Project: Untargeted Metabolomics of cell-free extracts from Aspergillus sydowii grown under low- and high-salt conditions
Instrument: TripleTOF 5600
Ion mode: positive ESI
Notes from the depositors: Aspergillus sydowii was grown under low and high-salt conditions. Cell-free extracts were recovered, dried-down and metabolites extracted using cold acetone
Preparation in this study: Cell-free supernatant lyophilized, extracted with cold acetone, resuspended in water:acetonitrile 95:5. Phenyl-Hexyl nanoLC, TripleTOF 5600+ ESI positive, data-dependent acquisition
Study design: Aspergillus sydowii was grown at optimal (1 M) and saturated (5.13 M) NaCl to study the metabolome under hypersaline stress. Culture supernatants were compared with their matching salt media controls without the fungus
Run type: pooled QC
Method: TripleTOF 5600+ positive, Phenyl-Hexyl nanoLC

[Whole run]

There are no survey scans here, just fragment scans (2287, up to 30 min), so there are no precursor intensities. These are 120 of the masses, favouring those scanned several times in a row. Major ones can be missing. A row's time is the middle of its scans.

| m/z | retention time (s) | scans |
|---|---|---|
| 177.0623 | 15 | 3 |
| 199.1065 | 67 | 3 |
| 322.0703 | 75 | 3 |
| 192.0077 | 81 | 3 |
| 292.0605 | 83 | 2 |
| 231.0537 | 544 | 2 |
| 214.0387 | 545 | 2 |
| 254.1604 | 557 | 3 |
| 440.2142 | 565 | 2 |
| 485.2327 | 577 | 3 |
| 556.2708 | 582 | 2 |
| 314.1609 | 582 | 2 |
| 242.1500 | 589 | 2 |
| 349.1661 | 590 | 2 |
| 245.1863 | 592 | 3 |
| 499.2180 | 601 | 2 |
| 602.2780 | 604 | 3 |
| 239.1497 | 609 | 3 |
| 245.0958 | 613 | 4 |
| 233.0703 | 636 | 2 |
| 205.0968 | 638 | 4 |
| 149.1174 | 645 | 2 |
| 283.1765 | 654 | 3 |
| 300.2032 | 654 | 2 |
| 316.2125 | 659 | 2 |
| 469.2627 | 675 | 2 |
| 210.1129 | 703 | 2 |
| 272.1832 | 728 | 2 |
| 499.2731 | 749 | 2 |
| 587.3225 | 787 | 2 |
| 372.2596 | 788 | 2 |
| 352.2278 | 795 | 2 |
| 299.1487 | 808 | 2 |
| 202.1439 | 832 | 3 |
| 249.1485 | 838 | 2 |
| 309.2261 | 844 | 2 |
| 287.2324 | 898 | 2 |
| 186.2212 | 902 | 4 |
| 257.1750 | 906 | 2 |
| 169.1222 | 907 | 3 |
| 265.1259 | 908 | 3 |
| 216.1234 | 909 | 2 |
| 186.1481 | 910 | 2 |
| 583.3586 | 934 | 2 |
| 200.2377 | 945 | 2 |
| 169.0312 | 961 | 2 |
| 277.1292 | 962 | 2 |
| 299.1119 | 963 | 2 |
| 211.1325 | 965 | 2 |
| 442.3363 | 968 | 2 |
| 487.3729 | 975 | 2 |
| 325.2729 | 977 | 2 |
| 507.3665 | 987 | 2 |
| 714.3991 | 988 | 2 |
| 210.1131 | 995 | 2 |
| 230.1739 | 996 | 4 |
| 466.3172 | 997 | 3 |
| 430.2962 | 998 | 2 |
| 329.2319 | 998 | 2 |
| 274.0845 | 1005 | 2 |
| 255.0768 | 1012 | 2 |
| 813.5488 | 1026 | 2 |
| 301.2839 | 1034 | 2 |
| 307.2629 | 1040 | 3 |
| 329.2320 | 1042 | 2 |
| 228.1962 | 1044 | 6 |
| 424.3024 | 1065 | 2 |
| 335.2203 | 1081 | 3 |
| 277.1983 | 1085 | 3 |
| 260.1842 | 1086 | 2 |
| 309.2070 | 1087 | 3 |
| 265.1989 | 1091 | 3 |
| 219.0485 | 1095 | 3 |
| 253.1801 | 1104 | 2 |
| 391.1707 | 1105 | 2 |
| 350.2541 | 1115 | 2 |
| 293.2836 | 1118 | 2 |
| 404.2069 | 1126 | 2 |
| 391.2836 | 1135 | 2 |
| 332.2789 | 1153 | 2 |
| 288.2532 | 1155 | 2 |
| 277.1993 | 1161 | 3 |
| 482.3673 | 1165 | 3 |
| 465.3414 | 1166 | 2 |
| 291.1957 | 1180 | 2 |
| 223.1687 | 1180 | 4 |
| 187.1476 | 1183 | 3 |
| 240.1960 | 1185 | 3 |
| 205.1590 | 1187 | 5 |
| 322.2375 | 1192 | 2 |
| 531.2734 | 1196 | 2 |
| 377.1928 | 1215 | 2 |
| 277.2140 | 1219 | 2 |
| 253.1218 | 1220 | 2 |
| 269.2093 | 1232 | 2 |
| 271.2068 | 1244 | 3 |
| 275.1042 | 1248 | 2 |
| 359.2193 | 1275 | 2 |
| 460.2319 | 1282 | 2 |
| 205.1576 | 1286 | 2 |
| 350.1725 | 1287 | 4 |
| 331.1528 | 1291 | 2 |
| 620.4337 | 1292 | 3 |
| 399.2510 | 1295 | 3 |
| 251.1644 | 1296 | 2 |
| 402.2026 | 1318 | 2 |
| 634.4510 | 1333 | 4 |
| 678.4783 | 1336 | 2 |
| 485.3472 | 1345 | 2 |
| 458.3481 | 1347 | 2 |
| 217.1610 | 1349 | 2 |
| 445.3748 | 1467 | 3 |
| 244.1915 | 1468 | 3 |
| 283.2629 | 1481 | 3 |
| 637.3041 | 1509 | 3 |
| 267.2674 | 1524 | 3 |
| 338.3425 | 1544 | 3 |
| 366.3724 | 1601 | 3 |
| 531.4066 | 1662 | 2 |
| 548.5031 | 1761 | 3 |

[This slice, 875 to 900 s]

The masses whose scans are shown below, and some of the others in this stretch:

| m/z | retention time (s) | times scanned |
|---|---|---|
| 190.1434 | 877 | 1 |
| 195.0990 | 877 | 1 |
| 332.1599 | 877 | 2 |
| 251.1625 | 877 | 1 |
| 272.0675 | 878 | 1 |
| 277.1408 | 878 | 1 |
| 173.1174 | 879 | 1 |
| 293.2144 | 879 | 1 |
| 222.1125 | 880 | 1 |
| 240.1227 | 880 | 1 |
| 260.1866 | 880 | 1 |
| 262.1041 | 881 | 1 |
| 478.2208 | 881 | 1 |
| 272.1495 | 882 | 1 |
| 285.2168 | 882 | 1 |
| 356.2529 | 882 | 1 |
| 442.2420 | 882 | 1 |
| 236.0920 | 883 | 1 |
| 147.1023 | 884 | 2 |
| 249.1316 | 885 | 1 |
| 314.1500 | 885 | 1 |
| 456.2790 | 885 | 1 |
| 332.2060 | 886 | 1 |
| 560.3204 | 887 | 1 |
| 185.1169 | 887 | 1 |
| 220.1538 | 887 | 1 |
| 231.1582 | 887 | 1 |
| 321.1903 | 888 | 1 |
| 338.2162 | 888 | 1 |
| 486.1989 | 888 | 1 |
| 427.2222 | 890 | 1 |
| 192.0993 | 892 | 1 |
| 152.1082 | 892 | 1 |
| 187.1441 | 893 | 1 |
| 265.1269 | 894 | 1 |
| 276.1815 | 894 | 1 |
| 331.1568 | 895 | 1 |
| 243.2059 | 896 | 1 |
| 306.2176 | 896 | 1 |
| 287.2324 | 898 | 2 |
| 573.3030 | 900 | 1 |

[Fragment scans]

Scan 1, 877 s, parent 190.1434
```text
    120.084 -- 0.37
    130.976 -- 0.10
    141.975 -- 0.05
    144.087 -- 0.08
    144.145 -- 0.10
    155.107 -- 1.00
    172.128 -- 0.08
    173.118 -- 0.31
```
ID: Best ion formula, uncertain: C9H20NO3+. This scan alone may not settle the call. Confidence 0.73.
Peak assignments:
173.118 C9H17O3+ (NH3 lost)
155.107 C9H15O2+ (H2O + NH3 lost)

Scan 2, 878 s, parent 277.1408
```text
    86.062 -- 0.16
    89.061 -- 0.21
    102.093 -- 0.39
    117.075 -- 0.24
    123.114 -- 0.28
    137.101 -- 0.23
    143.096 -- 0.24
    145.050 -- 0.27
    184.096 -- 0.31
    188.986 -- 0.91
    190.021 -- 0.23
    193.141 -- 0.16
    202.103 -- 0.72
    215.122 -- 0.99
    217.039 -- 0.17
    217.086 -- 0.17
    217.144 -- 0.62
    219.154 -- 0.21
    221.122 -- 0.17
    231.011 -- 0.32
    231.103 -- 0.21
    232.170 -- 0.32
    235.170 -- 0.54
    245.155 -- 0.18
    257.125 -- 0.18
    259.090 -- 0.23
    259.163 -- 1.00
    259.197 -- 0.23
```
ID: Small ions: 89.061 C4H9O2+, 86.062 C4H8NO+. Commonly read as 89.061 (polyethylene glycol unit), though other structures fit.

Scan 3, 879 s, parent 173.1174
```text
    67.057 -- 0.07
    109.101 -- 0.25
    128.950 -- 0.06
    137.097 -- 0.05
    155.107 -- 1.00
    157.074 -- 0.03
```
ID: Ion C9H17O3+, likely [M+H]+ of C9H16O3; structure open. Confidence 0.95.
Peak assignments:
155.107 C9H15O2+ (H2O lost)
137.097 C9H13O+ (2 H2O lost)
109.101 C8H13+ (CH2O2 + H2O lost)
Candidates for C9H16O3 [M+H]+, with the chance of each:
FA 9:1+1O, O=CCCCCCCCC(=O)O 0.13
4-oxononanoic acid, CCCCCC(=O)CCC(=O)O 0.09
none of these 0.78

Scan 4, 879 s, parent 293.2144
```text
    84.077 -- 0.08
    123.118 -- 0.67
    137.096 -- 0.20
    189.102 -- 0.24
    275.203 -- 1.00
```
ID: Mass differences fit H2O to 275.203. Small ions: 123.118 C9H15+. Candidate ion formulas, none certain: C15H33O3S+ 0.10.

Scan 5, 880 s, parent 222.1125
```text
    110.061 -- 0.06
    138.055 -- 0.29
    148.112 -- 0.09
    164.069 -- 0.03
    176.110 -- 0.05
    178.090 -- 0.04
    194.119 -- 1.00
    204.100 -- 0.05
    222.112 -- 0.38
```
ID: Ion C12H16NO3+, likely [M+H]+ of C12H15NO3; structure open. Confidence 0.77.
Peak assignments:
222.112 precursor
194.119 C11H16NO2+ (CO lost)
148.112 C10H14N+ (C2H2O3 lost)
138.055 C7H8NO2+ (C5H8O lost)
110.061 C6H8NO+
Candidates for C12H15NO3 [M+H]+, with the chance of each:
CCC(C)C1C(=O)OCc2ccc(C=O)n21 0.42
Cc1ccc(C=O)n1C1C(=O)OC(C)C1C (in silico) 0.03
none of these 0.55

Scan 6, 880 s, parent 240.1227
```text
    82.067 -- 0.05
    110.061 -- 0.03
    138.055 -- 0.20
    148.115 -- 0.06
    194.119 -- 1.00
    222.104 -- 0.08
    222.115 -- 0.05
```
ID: Ion C12H18NO4+, likely [M+H]+ of C12H17NO4; structure open. Confidence 0.96.
Peak assignments:
222.115 C12H16NO3+ (H2O lost)
194.119 C11H16NO2+ (CH2O2 lost)
138.055 C7H8NO2+

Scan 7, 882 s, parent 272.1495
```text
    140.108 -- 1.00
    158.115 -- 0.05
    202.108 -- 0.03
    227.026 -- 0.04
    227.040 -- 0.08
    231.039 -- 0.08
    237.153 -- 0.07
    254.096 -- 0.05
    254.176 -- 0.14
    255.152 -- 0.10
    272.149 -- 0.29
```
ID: Mass differences fit C5H8O4 to 140.108. Candidate ion formulas, none certain: C13H22NO5+ 0.18.

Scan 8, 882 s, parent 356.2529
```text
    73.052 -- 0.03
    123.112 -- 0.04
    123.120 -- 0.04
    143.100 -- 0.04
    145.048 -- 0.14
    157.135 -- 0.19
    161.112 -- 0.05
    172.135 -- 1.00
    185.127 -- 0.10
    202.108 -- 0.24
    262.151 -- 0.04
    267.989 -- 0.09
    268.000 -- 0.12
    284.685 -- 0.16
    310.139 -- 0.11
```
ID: Best ion formula, uncertain: C18H34N3O4+. Confidence 0.62.
Peak assignments:
202.108 C9H16NO4+
185.127 C9H17N2O2+
172.135 C9H18NO2+
157.135 C8H17N2O+

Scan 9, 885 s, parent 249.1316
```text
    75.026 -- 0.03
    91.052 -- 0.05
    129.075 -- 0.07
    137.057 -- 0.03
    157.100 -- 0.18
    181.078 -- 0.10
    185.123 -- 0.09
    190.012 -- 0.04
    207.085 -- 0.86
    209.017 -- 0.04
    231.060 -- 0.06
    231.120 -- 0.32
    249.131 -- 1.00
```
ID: Mass differences fit C3H6 to 207.085. Candidate ion formulas, none certain: C15H21OS+ 0.46.

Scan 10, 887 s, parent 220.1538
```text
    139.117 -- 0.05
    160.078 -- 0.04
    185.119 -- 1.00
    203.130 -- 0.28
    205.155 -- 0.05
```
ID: Ion formula C10H22NO4+; adduct and structure open. Confidence 1.00.
Peak assignments:
203.130 C10H19O4+ (NH3 lost)
185.119 C10H17O3+ (H2O + NH3 lost)
Candidates for C10H18O4 [M+NH4]+, with the chance of each:
Sebacic acid, O=C(O)CCCCCCCCC(=O)O 0.15
none of these 0.85

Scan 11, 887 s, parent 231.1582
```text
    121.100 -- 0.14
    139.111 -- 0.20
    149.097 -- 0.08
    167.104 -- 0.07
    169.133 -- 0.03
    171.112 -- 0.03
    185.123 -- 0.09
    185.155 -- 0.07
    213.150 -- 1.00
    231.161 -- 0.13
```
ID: Ion C12H23O4+, likely [M+H]+ of C12H22O4; structure open. Confidence 0.96.
Peak assignments:
231.161 precursor
213.150 C12H21O3+ (H2O lost)
185.155 C11H21O2+ (CH2O2 lost)
149.097 C10H13O+
139.111 C9H15O+ (C3H8O3 lost)
Candidates for C12H22O4 [M+H]+, with the chance of each:
10-ethoxy-10-oxodecanoic acid, CCOC(=O)CCCCCCCCC(=O)O 0.18
none of these 0.82

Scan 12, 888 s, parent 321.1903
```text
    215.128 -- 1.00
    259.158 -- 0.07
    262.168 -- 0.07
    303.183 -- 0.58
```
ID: Ion C15H29O7+, likely [M+H]+ of C15H28O7; structure open. Confidence 0.97.
Peak assignments:
303.183 C15H27O6+ (H2O lost)
215.128 C11H19O4+
Candidates for C15H28O7 [M+H]+, with the chance of each:
O=C(O)CCCCCCCC(=O)OCCOCCOCCO (in silico) 0.20
O=C(CCCCCCCC(=O)OCCOCCO)OCCO (in silico) 0.03
none of these 0.77

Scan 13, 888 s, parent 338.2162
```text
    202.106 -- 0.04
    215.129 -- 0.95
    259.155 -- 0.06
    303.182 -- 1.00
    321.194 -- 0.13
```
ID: Appears at about the same time as scan 12, and together they fit one molecule, C15H28O7, as [M+H]+ there and [M+NH4]+ here. That would make the ion C15H32NO7+.
Peak assignments:
321.194 C15H29O7+ (NH3 lost)
303.182 C15H27O6+ (H2O + NH3 lost)
259.155 C13H23O5+
Candidates for C15H28O7 [M+NH4]+, with the chance of each:
O=C(O)CCCCCCCC(=O)OCCOCCOCCO (in silico) 0.20
O=C(CCCCCCCC(=O)OCCOCCO)OCCO (in silico) 0.03
none of these 0.77

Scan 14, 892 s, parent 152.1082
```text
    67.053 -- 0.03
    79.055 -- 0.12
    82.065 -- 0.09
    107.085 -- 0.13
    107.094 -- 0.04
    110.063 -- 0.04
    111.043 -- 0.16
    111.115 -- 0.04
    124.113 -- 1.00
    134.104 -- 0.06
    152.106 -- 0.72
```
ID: Ion formula C9H14NO+; adduct and structure open. Confidence 1.00.
Peak assignments:
152.106 precursor
124.113 C8H14N+ (CO lost)
107.085 C8H11+ (CH3NO lost)
82.065 C5H8N+ (C4H6O lost)
79.055 C6H7+ (C3H7NO lost)

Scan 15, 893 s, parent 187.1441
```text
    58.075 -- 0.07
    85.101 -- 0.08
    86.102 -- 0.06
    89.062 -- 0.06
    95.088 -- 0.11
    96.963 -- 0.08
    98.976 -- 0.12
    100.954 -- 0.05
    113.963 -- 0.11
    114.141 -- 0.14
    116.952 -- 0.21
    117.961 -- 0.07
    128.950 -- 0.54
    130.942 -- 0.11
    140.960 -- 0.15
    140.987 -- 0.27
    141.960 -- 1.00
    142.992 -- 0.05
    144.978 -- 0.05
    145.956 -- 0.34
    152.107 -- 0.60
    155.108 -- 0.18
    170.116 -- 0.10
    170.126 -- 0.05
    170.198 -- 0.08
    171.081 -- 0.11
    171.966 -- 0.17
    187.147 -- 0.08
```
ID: Mass differences fit H2O + NH3 to 152.107. Small ions: 85.101 C6H13+.

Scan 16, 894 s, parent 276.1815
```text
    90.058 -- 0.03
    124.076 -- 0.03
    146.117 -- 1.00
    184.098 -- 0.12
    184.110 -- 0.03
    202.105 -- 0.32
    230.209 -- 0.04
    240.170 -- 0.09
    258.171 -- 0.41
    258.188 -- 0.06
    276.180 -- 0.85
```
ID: Ion C13H26NO5+, likely [M+H]+ of C13H25NO5; structure open. This scan alone may not settle the call. Confidence 0.90.
Peak assignments:
276.180 precursor
258.171 C13H24NO4+ (H2O lost)
146.117 C7H16NO2+
Candidates for C13H25NO5 [M+H]+, with the chance of each:
CCCCOC(=O)CCNC(=O)C(O)C(C)(C)CO 0.21
CC(C)COC(=O)CCNC(=O)C(O)C(C)(C)CO 0.20
none of these 0.59

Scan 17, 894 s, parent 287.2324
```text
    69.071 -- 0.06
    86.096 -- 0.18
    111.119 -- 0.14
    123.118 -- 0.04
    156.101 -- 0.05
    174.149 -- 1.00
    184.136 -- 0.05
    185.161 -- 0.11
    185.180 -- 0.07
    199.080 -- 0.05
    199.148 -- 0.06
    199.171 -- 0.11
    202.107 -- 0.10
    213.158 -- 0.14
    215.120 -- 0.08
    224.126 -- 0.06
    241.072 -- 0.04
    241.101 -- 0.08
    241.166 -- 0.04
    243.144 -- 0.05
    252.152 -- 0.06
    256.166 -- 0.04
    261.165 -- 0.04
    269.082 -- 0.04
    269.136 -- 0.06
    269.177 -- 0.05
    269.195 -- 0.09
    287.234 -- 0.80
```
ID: Ion C15H31N2O3+, likely [M+H]+ of C15H30N2O3; structure open. Confidence 0.88. Likely class: Carboxylic acids and derivatives. This scan alone may not settle the call.
Peak assignments:
287.234 precursor
213.158 C11H21N2O2+ (C4H10O lost)
199.171 C12H23O2+ (C3H8N2O lost)
174.149 C9H20NO2+
123.118 C9H15+
111.119 C8H15+
86.096 C5H12N+
69.071 C5H9+

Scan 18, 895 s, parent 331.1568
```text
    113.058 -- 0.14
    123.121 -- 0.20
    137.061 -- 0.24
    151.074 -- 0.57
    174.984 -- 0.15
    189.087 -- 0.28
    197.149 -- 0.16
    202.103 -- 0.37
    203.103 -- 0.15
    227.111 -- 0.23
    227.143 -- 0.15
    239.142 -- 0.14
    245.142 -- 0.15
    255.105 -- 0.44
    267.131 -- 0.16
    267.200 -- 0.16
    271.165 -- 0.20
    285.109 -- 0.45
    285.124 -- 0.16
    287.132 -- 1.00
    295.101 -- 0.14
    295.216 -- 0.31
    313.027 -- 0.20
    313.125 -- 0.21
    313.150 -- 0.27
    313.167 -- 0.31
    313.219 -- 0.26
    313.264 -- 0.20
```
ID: Best ion formula, uncertain: C19H23O5+. This scan alone may not settle the call.

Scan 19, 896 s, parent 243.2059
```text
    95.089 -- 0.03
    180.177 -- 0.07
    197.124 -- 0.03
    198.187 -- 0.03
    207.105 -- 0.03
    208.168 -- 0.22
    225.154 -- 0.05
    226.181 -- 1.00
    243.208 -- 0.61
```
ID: Mass differences fit NH3 to 226.181. Candidate ion formulas, none certain: C13H27N2O2+ 0.86. Top candidate: [M+H]+ of C13H26N2O2. Under C13H27N2O2+: assigned product ions: 226.181 C13H24NO2+, 180.177 C12H22N+.

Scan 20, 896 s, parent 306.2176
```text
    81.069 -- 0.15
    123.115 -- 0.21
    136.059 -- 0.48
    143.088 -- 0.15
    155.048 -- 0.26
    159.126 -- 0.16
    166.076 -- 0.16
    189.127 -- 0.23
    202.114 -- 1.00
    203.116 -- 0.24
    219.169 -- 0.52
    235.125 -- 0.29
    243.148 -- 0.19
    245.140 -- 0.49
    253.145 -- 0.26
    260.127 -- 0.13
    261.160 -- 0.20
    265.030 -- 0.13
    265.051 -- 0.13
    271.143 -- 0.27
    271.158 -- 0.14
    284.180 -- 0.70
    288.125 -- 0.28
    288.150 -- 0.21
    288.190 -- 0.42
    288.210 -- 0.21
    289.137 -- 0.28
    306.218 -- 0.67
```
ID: Mass differences fit H2O to 288.210, C2H7N to 261.160.

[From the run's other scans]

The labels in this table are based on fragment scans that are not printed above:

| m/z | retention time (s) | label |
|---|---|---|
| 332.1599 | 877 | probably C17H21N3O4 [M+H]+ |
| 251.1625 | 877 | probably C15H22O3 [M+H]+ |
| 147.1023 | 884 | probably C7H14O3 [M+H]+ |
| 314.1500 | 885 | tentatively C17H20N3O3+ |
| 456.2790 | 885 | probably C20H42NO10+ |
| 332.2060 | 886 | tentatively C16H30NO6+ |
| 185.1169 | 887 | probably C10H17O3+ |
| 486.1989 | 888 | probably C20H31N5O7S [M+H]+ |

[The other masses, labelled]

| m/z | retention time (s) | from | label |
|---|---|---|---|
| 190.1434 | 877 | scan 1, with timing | probably [M+NH4]+ of the molecule that gives 173.1174 (C9H16O3) |
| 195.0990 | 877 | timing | probably [M+Na]+ of the molecule that gives 173.1174 (C9H16O3) |
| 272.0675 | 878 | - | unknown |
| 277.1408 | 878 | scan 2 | unknown |
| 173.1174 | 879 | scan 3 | probably C9H16O3 [M+H]+ |
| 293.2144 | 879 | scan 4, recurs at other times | unknown (perhaps background, or a peak's tail) |
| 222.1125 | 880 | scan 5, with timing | probably [M+H-H2O]+ of the molecule that gives 240.1227 (C12H17NO4) |
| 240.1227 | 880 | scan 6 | probably C12H17NO4 [M+H]+ |
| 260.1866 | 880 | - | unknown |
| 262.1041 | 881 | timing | probably [M+Na]+ of the molecule that gives 240.1227 (C12H17NO4) |
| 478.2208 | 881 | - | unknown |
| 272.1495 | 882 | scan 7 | unknown |
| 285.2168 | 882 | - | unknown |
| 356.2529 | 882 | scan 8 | tentatively C18H34N3O4+ |
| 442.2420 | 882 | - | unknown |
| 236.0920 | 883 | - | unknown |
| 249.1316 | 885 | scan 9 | unknown |
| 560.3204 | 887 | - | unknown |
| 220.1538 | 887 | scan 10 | C10H22NO4+ |
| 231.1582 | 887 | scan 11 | probably C12H22O4 [M+H]+ |
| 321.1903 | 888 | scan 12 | probably C15H28O7 [M+H]+, in a PEG-type series, so probably a contaminant |
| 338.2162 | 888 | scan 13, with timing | probably [M+NH4]+ of the molecule that gives 321.1903 (C15H28O7), in a PEG-type series, so probably a contaminant |
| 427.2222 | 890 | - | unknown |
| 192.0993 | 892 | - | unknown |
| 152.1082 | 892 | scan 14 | C9H14NO+ |
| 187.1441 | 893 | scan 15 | unknown |
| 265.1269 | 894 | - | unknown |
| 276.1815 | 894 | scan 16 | probably C13H25NO5 [M+H]+ |
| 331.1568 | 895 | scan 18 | tentatively C19H23O5+ |
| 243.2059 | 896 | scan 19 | unknown |
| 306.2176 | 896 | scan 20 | unknown |
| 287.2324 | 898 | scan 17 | probably C15H30N2O3 [M+H]+ |
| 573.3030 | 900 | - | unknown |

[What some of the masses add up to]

- At 879 s, 3 masses probably come from one molecule, C9H16O3: 173.1174 [M+H]+, 195.0990 [M+Na]+ and 190.1434 [M+NH4]+.
- At 880 s, 3 masses probably come from one molecule, C12H17NO4: 240.1227 [M+H]+, 262.1041 [M+Na]+ and 222.1125 [M+H-H2O]+.
- At 888 s, 2 masses probably come from one molecule, C15H28O7, in a PEG-type series, so probably a contaminant: 321.1903 [M+H]+ and 338.2162 [M+NH4]+.